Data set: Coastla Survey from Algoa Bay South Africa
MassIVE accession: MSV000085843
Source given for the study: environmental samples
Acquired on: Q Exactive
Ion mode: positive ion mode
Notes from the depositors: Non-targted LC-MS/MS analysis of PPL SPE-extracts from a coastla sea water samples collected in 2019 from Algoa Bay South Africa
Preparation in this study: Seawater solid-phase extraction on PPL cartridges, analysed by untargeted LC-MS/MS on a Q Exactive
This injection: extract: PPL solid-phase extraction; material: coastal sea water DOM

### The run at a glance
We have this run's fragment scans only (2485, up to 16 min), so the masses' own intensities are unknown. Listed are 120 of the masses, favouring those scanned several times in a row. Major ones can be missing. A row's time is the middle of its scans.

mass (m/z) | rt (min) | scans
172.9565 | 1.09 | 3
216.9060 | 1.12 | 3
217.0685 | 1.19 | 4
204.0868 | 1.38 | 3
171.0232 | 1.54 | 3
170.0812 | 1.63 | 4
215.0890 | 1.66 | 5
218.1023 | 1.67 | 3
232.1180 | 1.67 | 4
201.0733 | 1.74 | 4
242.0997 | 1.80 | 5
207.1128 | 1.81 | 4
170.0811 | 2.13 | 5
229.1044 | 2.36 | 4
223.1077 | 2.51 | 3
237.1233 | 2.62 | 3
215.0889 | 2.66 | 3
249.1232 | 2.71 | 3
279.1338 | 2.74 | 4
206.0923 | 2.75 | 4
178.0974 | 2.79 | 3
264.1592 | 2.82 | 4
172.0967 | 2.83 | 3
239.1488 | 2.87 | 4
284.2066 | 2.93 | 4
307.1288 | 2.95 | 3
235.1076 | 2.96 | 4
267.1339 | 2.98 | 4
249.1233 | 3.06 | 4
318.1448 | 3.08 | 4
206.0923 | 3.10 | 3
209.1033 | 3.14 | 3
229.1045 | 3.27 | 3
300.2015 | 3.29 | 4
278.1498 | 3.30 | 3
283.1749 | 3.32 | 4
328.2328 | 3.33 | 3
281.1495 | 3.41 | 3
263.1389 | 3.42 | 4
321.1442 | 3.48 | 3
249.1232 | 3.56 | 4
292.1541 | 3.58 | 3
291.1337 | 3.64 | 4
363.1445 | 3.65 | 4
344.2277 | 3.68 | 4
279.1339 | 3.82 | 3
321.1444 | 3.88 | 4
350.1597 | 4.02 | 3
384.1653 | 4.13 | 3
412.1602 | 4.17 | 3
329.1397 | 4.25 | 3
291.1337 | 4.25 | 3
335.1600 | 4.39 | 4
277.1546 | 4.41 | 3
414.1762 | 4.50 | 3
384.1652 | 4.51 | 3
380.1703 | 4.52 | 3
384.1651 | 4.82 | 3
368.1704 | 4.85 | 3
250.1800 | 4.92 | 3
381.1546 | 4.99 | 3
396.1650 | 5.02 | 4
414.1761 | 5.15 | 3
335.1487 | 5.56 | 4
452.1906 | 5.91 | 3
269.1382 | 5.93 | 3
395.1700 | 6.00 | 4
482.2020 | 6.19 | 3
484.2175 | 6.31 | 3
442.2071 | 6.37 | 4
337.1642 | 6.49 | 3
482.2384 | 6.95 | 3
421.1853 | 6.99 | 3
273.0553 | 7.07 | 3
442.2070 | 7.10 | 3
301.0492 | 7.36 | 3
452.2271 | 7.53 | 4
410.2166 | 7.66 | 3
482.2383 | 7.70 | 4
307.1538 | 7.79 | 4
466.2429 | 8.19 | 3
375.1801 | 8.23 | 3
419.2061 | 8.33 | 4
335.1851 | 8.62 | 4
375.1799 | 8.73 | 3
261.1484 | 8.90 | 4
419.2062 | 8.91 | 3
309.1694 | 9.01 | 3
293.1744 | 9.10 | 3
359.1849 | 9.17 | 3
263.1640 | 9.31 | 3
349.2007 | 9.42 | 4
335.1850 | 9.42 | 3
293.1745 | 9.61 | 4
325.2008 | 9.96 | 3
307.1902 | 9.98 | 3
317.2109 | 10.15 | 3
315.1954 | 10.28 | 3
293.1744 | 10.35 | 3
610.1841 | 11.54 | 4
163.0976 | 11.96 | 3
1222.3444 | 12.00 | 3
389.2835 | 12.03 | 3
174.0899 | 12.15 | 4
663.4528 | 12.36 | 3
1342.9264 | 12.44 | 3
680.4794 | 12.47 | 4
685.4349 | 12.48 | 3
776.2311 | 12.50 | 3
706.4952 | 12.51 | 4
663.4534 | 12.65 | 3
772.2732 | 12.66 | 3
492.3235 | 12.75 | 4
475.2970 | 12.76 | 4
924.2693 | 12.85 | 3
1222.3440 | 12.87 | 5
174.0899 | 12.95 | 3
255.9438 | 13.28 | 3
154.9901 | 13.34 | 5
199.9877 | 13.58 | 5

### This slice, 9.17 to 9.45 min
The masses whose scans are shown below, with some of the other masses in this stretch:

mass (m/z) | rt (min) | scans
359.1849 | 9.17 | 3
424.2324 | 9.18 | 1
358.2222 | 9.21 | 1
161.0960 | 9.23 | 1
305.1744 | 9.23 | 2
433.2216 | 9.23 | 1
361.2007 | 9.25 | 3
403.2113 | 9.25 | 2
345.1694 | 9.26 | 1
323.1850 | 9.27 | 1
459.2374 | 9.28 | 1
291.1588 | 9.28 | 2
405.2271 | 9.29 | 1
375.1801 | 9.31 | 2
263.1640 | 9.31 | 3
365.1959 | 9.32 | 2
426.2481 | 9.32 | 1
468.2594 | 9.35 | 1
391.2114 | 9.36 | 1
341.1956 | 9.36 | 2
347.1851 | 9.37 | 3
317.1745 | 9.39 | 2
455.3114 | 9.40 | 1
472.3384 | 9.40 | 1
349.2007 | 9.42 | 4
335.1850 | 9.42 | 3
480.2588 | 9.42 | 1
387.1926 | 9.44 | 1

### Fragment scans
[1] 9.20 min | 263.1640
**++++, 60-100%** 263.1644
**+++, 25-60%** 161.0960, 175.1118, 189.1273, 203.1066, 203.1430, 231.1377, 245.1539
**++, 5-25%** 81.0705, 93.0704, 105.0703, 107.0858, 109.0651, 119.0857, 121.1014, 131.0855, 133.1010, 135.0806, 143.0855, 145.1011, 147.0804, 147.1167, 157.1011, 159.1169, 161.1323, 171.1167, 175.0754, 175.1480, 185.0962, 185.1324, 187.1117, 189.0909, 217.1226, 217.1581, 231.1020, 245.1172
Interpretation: The ion is C16H23O3+.
Peaks: 81.0705: C6H9+ | 93.0704: C7H9+ | 105.0703: C8H9+ | 107.0858: C8H11+ | 109.0651: C7H9O+ | 119.0857: C9H11+ | 131.0855: C10H11+ | 143.0855: C11H11+ | 147.0804: C10H11O+ | 147.1167: C11H15+ | 157.1011: C12H13+ | 161.1323: C12H17+ | 171.1167: C13H15+ (loss of C3H8O3) | 175.0754: C11H11O2+ (loss of C5H12O) | 175.1118: C12H15O+ (loss of C4H8O2) | 175.1480: C13H19+ (loss of C3H4O3) | 185.0962: C13H13O+ | 185.1324: C14H17+ (loss of C2H6O3) | 187.1117: C13H15O+ (loss of C3H8O2) | 189.0909: C12H13O2+ (loss of C4H10O) | 189.1273: C13H17O+ (loss of C3H6O2) | 203.1066: C13H15O2+ (loss of C3H8O) | 203.1430: C14H19O+ (loss of C2H4O2) | 217.1226: C14H17O2+ (loss of C2H6O) | 217.1581: C15H21O+ (loss of CH2O2) | 231.1377: C15H19O2+ (loss of CH4O) | 245.1539: C16H21O2+ (loss of H2O) | 263.1644: C16H23O3+ precursor

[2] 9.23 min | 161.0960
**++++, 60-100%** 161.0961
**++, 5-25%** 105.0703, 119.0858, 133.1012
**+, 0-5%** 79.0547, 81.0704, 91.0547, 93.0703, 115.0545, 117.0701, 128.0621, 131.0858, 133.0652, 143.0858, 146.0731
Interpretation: The ion is C11H13O+.
Peaks: 79.0547: C6H7+ (loss of C5H6O) | 81.0704: C6H9+ (loss of C5H4O) | 91.0547: C7H7+ (loss of C4H6O) | 93.0703: C7H9+ (loss of C4H4O) | 105.0703: C8H9+ (loss of C3H4O) | 115.0545: C9H7+ (loss of C2H6O) | 117.0701: C9H9+ (loss of C2H4O) | 119.0858: C9H11+ (loss of C2H2O) | 131.0858: C10H11+ (loss of CH2O) | 133.0652: C9H9O+ (loss of C2H4) | 143.0858: C11H11+ (loss of H2O)

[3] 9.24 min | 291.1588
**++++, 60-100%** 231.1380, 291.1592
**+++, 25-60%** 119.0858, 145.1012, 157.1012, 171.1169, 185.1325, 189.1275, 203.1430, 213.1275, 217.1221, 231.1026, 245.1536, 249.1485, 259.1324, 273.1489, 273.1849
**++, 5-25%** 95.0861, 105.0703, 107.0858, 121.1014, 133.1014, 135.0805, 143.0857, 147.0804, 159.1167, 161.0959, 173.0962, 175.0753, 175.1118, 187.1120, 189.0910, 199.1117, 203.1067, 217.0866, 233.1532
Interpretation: The ion is C17H23O4+.
Peaks: 95.0861: C7H11+ | 105.0703: C8H9+ | 107.0858: C8H11+ | 119.0858: C9H11+ | 143.0857: C11H11+ | 147.0804: C10H11O+ | 157.1012: C12H13+ | 171.1169: C13H15+ | 175.0753: C11H11O2+ | 175.1118: C12H15O+ | 185.1325: C14H17+ | 187.1120: C13H15O+ | 189.0910: C12H13O2+ | 189.1275: C13H17O+ | 199.1117: C14H15O+ (loss of C3H8O3) | 203.1067: C13H15O2+ (loss of C4H8O2) | 203.1430: C14H19O+ (loss of C3H4O3) | 213.1275: C15H17O+ (loss of C2H6O3) | 217.0866: C13H13O3+ (loss of C4H10O) | 217.1221: C14H17O2+ (loss of C3H6O2) | 231.1026: C14H15O3+ (loss of C3H8O) | 231.1380: C15H19O2+ (loss of C2H4O2) | 233.1532: C15H21O2+ (loss of C2H2O2) | 245.1536: C16H21O2+ (loss of CH2O2) | 249.1485: C15H21O3+ (loss of C2H2O) | 259.1324: C16H19O3+ (loss of CH4O) | 273.1489: C17H21O3+ (loss of H2O) | 291.1592: C17H23O4+ precursor

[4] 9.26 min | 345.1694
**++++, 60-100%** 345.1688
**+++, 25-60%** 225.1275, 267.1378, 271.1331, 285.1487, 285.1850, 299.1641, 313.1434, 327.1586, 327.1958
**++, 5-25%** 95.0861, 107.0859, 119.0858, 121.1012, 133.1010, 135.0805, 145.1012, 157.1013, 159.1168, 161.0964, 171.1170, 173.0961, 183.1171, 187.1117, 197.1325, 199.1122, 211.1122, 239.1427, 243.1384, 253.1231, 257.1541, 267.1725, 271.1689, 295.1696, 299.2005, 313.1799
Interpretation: The ion is C20H25O5+.
Peaks: 95.0861: C7H11+ | 107.0859: C8H11+ | 119.0858: C9H11+ | 157.1013: C12H13+ | 171.1170: C13H15+ | 183.1171: C14H15+ | 187.1117: C13H15O+ | 197.1325: C15H17+ | 199.1122: C14H15O+ | 211.1122: C15H15O+ | 225.1275: C16H17O+ | 239.1427: C17H19O+ | 243.1384: C16H19O2+ | 253.1231: C17H17O2+ (loss of C3H8O3) | 257.1541: C17H21O2+ (loss of C3H4O3) | 267.1378: C18H19O2+ (loss of C2H6O3) | 271.1331: C17H19O3+ (loss of C3H6O2) | 271.1689: C18H23O2+ (loss of C2H2O3) | 285.1487: C18H21O3+ (loss of C2H4O2) | 299.1641: C19H23O3+ (loss of CH2O2) | 313.1434: C19H21O4+ (loss of CH4O) | 327.1586: C20H23O4+ (loss of H2O) | 345.1688: C20H25O5+ precursor

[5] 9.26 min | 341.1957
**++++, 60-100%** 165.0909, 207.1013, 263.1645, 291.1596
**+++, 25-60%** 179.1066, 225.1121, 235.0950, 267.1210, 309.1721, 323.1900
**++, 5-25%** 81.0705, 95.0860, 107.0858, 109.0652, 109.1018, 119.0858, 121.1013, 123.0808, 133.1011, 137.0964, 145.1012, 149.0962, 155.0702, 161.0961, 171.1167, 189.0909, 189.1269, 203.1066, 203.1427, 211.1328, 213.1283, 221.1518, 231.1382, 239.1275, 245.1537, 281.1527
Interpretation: Likely formula C18H28O6 ([M+H]+, ion C18H29O6+).
Peaks: 81.0705: C6H9+ | 95.0860: C7H11+ | 107.0858: C8H11+ | 109.0652: C7H9O+ | 109.1018: C8H13+ | 119.0858: C9H11+ | 137.0964: C9H13O+ | 149.0962: C10H13O+ | 155.0702: C8H11O3+ | 165.0909: C10H13O2+ | 171.1167: C13H15+ | 179.1066: C11H15O2+ | 189.1269: C13H17O+ | 203.1427: C14H19O+ | 207.1013: C12H15O3+ | 211.1328: C12H19O3+ | 213.1283: C15H17O+ | 225.1121: C12H17O4+ | 231.1382: C15H19O2+ | 239.1275: C13H19O4+ | 245.1537: C16H21O2+ | 263.1645: C16H23O3+ (loss of C2H6O3) | 291.1596: C17H23O4+

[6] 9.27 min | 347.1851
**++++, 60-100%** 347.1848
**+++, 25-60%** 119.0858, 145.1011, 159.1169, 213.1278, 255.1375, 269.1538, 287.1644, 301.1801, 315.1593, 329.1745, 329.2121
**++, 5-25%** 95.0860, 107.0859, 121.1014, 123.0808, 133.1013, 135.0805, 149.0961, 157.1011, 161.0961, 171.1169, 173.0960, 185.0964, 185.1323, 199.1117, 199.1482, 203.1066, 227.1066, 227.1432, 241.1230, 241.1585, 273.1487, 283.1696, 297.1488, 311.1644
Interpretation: The ion is C20H27O5+.
Peaks: 95.0860: C7H11+ | 107.0859: C8H11+ | 119.0858: C9H11+ | 149.0961: C10H13O+ | 157.1011: C12H13+ | 171.1169: C13H15+ | 185.0964: C13H13O+ | 185.1323: C14H17+ | 199.1117: C14H15O+ | 199.1482: C15H19+ | 203.1066: C13H15O2+ | 213.1278: C15H17O+ | 227.1066: C15H15O2+ | 227.1432: C16H19O+ | 241.1230: C16H17O2+ | 241.1585: C17H21O+ | 255.1375: C17H19O2+ (loss of C3H8O3) | 269.1538: C18H21O2+ (loss of C2H6O3) | 273.1487: C17H21O3+ (loss of C3H6O2) | 283.1696: C19H23O2+ (loss of CH2O2 + H2O) | 287.1644: C18H23O3+ (loss of C2H4O2) | 297.1488: C19H21O3+ | 301.1801: C19H25O3+ (loss of CH2O2) | 311.1644: C20H23O3+ (loss of 2 H2O) | 315.1593: C19H23O4+ (loss of CH4O) | 329.1745: C20H25O4+ (loss of H2O) | 347.1848: C20H27O5+ precursor

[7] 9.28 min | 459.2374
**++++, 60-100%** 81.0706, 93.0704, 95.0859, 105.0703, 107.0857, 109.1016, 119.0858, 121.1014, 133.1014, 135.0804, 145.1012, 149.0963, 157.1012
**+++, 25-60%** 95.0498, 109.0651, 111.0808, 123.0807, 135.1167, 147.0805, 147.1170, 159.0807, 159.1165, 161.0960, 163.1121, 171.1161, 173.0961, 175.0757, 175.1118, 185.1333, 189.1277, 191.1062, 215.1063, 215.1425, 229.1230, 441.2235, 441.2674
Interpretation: The ion is C26H35O7+.
Peaks: 81.0706: C6H9+ | 93.0704: C7H9+ | 95.0498: C6H7O+ | 95.0859: C7H11+ | 105.0703: C8H9+ | 107.0857: C8H11+ | 109.0651: C7H9O+ | 109.1016: C8H13+ | 111.0808: C7H11O+ | 119.0858: C9H11+ | 135.1167: C10H15+ | 147.0805: C10H11O+ | 147.1170: C11H15+ | 149.0963: C10H13O+ | 157.1012: C12H13+ | 159.0807: C11H11O+ | 163.1121: C11H15O+ | 171.1161: C13H15+ | 175.0757: C11H11O2+ | 175.1118: C12H15O+ | 185.1333: C14H17+ | 189.1277: C13H17O+ | 191.1062: C12H15O2+ | 215.1063: C14H15O2+ | 215.1425: C15H19O+ | 229.1230: C15H17O2+

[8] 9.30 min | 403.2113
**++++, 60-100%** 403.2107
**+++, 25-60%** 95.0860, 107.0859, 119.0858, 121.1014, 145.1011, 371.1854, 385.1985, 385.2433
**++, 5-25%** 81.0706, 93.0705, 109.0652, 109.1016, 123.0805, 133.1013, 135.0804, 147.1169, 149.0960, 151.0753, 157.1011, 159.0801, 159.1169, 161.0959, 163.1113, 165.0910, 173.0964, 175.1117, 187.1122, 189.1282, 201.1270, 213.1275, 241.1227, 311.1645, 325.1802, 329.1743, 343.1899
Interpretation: The ion is C23H31O6+.
Peaks: 81.0706: C6H9+ | 93.0705: C7H9+ | 95.0860: C7H11+ | 107.0859: C8H11+ | 109.0652: C7H9O+ | 109.1016: C8H13+ | 119.0858: C9H11+ | 147.1169: C11H15+ | 149.0960: C10H13O+ | 151.0753: C9H11O2+ | 157.1011: C12H13+ | 159.0801: C11H11O+ | 163.1113: C11H15O+ | 165.0910: C10H13O2+ | 175.1117: C12H15O+ | 187.1122: C13H15O+ | 189.1282: C13H17O+ | 201.1270: C14H17O+ | 213.1275: C15H17O+ | 241.1227: C16H17O2+ | 311.1645: C20H23O3+ (loss of C3H8O3) | 325.1802: C21H25O3+ (loss of C2H6O3) | 329.1743: C20H25O4+ (loss of C3H6O2) | 343.1899: C21H27O4+ (loss of C2H4O2) | 371.1854: C22H27O5+ (loss of CH4O) | 403.2107: C23H31O6+ precursor

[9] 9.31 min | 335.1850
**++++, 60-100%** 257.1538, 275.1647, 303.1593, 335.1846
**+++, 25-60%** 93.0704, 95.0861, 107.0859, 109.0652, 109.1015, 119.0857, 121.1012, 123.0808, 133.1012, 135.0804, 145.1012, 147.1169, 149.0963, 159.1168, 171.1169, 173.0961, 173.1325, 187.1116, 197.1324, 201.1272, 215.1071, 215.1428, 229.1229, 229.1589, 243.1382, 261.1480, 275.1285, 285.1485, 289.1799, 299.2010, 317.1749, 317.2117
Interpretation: The ion is C19H27O5+.
Peaks: 93.0704: C7H9+ | 95.0861: C7H11+ | 107.0859: C8H11+ | 109.0652: C7H9O+ | 109.1015: C8H13+ | 119.0857: C9H11+ | 147.1169: C11H15+ | 149.0963: C10H13O+ | 171.1169: C13H15+ | 173.1325: C13H17+ | 187.1116: C13H15O+ | 197.1324: C15H17+ | 201.1272: C14H17O+ | 215.1071: C14H15O2+ | 215.1428: C15H19O+ | 229.1229: C15H17O2+ | 229.1589: C16H21O+ | 243.1382: C16H19O2+ (loss of C3H8O3) | 257.1538: C17H21O2+ (loss of C2H6O3) | 261.1480: C16H21O3+ (loss of C3H6O2) | 275.1285: C16H19O4+ (loss of C3H8O) | 275.1647: C17H23O3+ (loss of C2H4O2) | 285.1485: C18H21O3+ | 289.1799: C18H25O3+ (loss of CH2O2) | 303.1593: C18H23O4+ (loss of CH4O) | 317.1749: C19H25O4+ (loss of H2O) | 335.1846: C19H27O5+ precursor

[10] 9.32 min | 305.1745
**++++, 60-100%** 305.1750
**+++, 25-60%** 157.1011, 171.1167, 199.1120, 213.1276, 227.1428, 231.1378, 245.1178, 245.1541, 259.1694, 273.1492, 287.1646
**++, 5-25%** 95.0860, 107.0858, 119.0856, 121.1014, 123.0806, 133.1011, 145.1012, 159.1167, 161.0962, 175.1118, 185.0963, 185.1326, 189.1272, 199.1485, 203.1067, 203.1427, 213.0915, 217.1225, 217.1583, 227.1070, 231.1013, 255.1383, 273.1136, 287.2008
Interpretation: The ion is C18H25O4+.
Peaks: 95.0860: C7H11+ | 107.0858: C8H11+ | 119.0856: C9H11+ | 157.1011: C12H13+ | 171.1167: C13H15+ | 175.1118: C12H15O+ | 185.0963: C13H13O+ | 185.1326: C14H17+ | 189.1272: C13H17O+ | 199.1120: C14H15O+ | 199.1485: C15H19+ | 203.1067: C13H15O2+ | 203.1427: C14H19O+ | 213.1276: C15H17O+ (loss of C3H8O3) | 217.1225: C14H17O2+ (loss of C4H8O2) | 217.1583: C15H21O+ (loss of C3H4O3) | 227.1070: C15H15O2+ | 227.1428: C16H19O+ (loss of C2H6O3) | 231.1013: C14H15O3+ (loss of C4H10O) | 231.1378: C15H19O2+ (loss of C3H6O2) | 245.1178: C15H17O3+ (loss of C3H8O) | 245.1541: C16H21O2+ (loss of C2H4O2) | 255.1383: C17H19O2+ | 259.1694: C17H23O2+ (loss of CH2O2) | 273.1492: C17H21O3+ (loss of CH4O) | 287.1646: C18H23O3+ (loss of H2O) | 305.1750: C18H25O4+ precursor

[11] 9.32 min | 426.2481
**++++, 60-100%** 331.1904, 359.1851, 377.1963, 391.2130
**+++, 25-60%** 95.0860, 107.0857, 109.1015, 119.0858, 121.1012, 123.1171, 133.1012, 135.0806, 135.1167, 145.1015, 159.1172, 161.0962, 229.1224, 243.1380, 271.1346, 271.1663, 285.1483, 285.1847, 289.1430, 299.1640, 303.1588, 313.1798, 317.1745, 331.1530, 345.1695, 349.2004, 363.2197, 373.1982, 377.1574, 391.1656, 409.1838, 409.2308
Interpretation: Likely formula C22H32O7 ([M+NH4]+, ion C22H36NO7+).
Peaks: 95.0860: C7H11+ | 107.0857: C8H11+ | 109.1015: C8H13+ | 119.0858: C9H11+ | 123.1171: C9H15+ | 135.1167: C10H15+ | 229.1224: C15H17O2+ | 285.1847: C19H25O2+ | 299.1640: C19H23O3+ | 313.1798: C20H25O3+ | 317.1745: C19H25O4+ | 331.1904: C20H27O4+ | 345.1695: C20H25O5+ | 349.2004: C20H29O5+ (loss of C2H7NO2) | 359.1851: C21H27O5+ | 377.1963: C21H29O6+ | 391.2130: C22H31O6+ (loss of H2O + NH3)

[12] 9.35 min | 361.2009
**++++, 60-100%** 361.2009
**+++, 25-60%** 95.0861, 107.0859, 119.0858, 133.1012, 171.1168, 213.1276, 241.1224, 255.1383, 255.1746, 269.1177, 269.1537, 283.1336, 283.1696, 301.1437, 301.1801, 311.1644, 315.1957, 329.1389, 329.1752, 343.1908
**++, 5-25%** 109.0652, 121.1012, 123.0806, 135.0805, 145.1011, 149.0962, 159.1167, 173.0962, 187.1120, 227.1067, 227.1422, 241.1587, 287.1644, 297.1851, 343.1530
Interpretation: The ion is C21H29O5+.
Peaks: 95.0861: C7H11+ | 107.0859: C8H11+ | 109.0652: C7H9O+ | 119.0858: C9H11+ | 149.0962: C10H13O+ | 171.1168: C13H15+ | 187.1120: C13H15O+ | 213.1276: C15H17O+ | 227.1067: C15H15O2+ | 241.1224: C16H17O2+ | 241.1587: C17H21O+ | 255.1383: C17H19O2+ | 255.1746: C18H23O+ | 269.1537: C18H21O2+ (loss of C3H8O3) | 283.1336: C18H19O3+ | 283.1696: C19H23O2+ (loss of C2H6O3) | 287.1644: C18H23O3+ (loss of C3H6O2) | 297.1851: C20H25O2+ (loss of CH2O2 + H2O) | 301.1437: C18H21O4+ (loss of C3H8O) | 301.1801: C19H25O3+ (loss of C2H4O2) | 311.1644: C20H23O3+ | 315.1957: C20H27O3+ (loss of CH2O2) | 329.1752: C20H25O4+ (loss of CH4O) | 343.1908: C21H27O4+ (loss of H2O) | 361.2009: C21H29O5+ precursor

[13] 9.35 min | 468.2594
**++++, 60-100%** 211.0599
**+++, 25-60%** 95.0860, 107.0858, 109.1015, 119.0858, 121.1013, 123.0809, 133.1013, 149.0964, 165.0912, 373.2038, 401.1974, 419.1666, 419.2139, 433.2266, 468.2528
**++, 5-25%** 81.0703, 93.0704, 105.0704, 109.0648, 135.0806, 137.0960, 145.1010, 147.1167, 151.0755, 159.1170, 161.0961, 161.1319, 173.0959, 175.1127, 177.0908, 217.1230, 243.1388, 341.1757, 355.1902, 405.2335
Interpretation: Ion formula probably C24H38NO8+.
Peaks: 81.0703: C6H9+ | 93.0704: C7H9+ | 95.0860: C7H11+ | 105.0704: C8H9+ | 107.0858: C8H11+ | 109.0648: C7H9O+ | 109.1015: C8H13+ | 119.0858: C9H11+ | 137.0960: C9H13O+ | 147.1167: C11H15+ | 149.0964: C10H13O+ | 151.0755: C9H11O2+ | 161.1319: C12H17+ | 165.0912: C10H13O2+ | 175.1127: C12H15O+ | 177.0908: C11H13O2+ | 211.0599: C10H11O5+ | 217.1230: C14H17O2+ | 243.1388: C16H19O2+ | 341.1757: C21H25O4+ | 355.1902: C22H27O4+ | 401.1974: C23H29O6+

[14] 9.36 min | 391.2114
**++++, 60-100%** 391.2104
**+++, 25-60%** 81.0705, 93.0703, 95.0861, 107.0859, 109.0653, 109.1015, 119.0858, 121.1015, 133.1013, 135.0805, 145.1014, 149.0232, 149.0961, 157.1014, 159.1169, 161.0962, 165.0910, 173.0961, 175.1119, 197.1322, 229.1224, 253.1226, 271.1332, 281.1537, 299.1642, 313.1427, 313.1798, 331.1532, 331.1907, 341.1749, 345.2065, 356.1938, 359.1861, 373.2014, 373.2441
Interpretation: The ion is C22H31O6+.
Peaks: 81.0705: C6H9+ | 93.0703: C7H9+ | 95.0861: C7H11+ | 107.0859: C8H11+ | 109.0653: C7H9O+ | 109.1015: C8H13+ | 119.0858: C9H11+ | 149.0232: C8H5O3+ | 149.0961: C10H13O+ | 157.1014: C12H13+ | 165.0910: C10H13O2+ | 175.1119: C12H15O+ | 197.1322: C15H17+ | 229.1224: C15H17O2+ | 271.1332: C17H19O3+ | 281.1537: C19H21O2+ | 299.1642: C19H23O3+ (loss of C3H8O3) | 313.1427: C19H21O4+ | 313.1798: C20H25O3+ (loss of C2H6O3) | 331.1532: C19H23O5+ (loss of C3H8O) | 331.1907: C20H27O4+ (loss of C2H4O2) | 341.1749: C21H25O4+ | 345.2065: C21H29O4+ (loss of CH2O2) | 359.1861: C21H27O5+ (loss of CH4O) | 373.2014: C22H29O5+ (loss of H2O) | 391.2104: C22H31O6+ precursor

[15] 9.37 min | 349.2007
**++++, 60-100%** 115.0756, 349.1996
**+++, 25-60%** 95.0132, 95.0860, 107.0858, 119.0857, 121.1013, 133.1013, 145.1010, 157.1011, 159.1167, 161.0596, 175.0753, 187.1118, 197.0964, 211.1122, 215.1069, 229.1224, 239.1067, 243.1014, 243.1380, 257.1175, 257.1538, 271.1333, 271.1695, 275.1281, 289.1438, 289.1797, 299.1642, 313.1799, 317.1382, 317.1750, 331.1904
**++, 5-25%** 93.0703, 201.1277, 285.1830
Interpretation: The ion is C20H29O5+.
Peaks: 93.0703: C7H9+ | 95.0132: C5H3O2+ | 95.0860: C7H11+ | 107.0858: C8H11+ | 115.0756: C6H11O2+ | 119.0857: C9H11+ | 157.1011: C12H13+ | 161.0596: C10H9O2+ | 175.0753: C11H11O2+ | 187.1118: C13H15O+ | 201.1277: C14H17O+ | 215.1069: C14H15O2+ | 229.1224: C15H17O2+ | 243.1380: C16H19O2+ | 257.1538: C17H21O2+ (loss of C3H8O3) | 271.1333: C17H19O3+ | 271.1695: C18H23O2+ (loss of C2H6O3) | 275.1281: C16H19O4+ (loss of C4H10O) | 289.1438: C17H21O4+ (loss of C3H8O) | 289.1797: C18H25O3+ (loss of C2H4O2) | 299.1642: C19H23O3+ | 313.1799: C20H25O3+ (loss of 2 H2O) | 317.1750: C19H25O4+ (loss of CH4O) | 331.1904: C20H27O4+ (loss of H2O) | 349.1996: C20H29O5+ precursor

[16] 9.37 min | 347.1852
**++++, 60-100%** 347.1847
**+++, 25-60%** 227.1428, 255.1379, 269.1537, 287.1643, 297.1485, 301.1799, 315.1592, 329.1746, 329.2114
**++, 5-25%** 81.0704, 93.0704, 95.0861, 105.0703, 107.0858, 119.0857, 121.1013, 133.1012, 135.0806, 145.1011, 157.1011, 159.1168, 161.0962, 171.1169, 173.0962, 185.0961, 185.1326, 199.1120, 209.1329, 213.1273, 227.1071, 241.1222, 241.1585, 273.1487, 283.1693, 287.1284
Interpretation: The ion is C20H27O5+.
Peaks: 81.0704: C6H9+ | 93.0704: C7H9+ | 95.0861: C7H11+ | 105.0703: C8H9+ | 107.0858: C8H11+ | 119.0857: C9H11+ | 157.1011: C12H13+ | 171.1169: C13H15+ | 185.0961: C13H13O+ | 185.1326: C14H17+ | 199.1120: C14H15O+ | 209.1329: C16H17+ | 213.1273: C15H17O+ | 227.1071: C15H15O2+ | 227.1428: C16H19O+ | 241.1222: C16H17O2+ | 241.1585: C17H21O+ | 255.1379: C17H19O2+ (loss of C3H8O3) | 269.1537: C18H21O2+ (loss of C2H6O3) | 273.1487: C17H21O3+ (loss of C3H6O2) | 283.1693: C19H23O2+ (loss of CH2O2 + H2O) | 287.1284: C17H19O4+ (loss of C3H8O) | 287.1643: C18H23O3+ (loss of C2H4O2) | 297.1485: C19H21O3+ | 301.1799: C19H25O3+ (loss of CH2O2) | 315.1592: C19H23O4+ (loss of CH4O) | 329.1746: C20H25O4+ (loss of H2O) | 347.1847: C20H27O5+ precursor

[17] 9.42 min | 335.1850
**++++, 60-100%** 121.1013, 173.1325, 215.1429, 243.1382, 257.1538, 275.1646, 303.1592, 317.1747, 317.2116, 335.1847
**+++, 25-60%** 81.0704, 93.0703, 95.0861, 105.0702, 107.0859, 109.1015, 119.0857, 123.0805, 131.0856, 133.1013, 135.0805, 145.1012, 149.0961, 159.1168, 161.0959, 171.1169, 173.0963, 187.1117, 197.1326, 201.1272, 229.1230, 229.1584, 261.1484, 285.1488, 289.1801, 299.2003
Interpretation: The ion is C19H27O5+.
Peaks: 81.0704: C6H9+ | 93.0703: C7H9+ | 95.0861: C7H11+ | 105.0702: C8H9+ | 107.0859: C8H11+ | 109.1015: C8H13+ | 119.0857: C9H11+ | 131.0856: C10H11+ | 149.0961: C10H13O+ | 171.1169: C13H15+ | 173.1325: C13H17+ | 187.1117: C13H15O+ | 197.1326: C15H17+ | 201.1272: C14H17O+ | 215.1429: C15H19O+ | 229.1230: C15H17O2+ | 229.1584: C16H21O+ | 243.1382: C16H19O2+ (loss of C3H8O3) | 257.1538: C17H21O2+ (loss of C2H6O3) | 261.1484: C16H21O3+ (loss of C3H6O2) | 275.1646: C17H23O3+ (loss of C2H4O2) | 285.1488: C18H21O3+ | 289.1801: C18H25O3+ (loss of CH2O2) | 303.1592: C18H23O4+ (loss of CH4O) | 317.1747: C19H25O4+ (loss of H2O) | 335.1847: C19H27O5+ precursor

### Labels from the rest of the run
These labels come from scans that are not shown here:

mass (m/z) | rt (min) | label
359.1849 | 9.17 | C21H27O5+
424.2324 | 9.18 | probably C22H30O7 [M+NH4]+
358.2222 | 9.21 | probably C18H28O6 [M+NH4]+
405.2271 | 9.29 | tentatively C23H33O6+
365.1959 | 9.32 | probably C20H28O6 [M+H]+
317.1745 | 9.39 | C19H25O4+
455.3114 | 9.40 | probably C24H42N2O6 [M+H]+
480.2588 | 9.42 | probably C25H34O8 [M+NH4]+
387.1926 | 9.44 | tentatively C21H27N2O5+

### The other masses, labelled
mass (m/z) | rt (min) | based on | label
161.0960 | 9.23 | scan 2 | C11H13O+
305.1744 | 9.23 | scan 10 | C18H25O4+
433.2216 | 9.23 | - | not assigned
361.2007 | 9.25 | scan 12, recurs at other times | C21H29O5+ (perhaps background, or a peak's tail)
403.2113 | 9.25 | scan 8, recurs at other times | C23H31O6+ (perhaps background, or a peak's tail)
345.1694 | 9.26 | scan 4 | C20H25O5+
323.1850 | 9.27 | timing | probably [M+H-H2O]+ of the molecule that gives 358.2222 (C18H28O6)
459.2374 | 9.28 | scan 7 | C26H35O7+
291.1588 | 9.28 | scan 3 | C17H23O4+
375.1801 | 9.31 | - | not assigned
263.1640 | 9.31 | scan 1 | C16H23O3+
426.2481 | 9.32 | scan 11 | probably C22H32O7 [M+NH4]+
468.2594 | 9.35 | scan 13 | tentatively C24H38NO8+
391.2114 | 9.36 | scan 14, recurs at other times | C22H31O6+ (perhaps background, or a peak's tail)
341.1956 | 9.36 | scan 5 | probably C18H28O6 [M+H]+
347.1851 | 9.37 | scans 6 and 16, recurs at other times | C20H27O5+ (perhaps background, or a peak's tail)
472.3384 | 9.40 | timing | probably [M+NH4]+ of the molecule that gives 455.3114 (C24H42N2O6)
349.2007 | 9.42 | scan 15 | C20H29O5+
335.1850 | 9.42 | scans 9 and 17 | C19H27O5+

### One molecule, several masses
- At 9.21 min, 2 masses probably come from one molecule, C18H28O6: 358.2222 [M+NH4]+ and 323.1850 [M+H-H2O]+.
- At 9.40 min, 2 masses probably come from one molecule, C24H42N2O6: 455.3114 [M+H]+ and 472.3384 [M+NH4]+.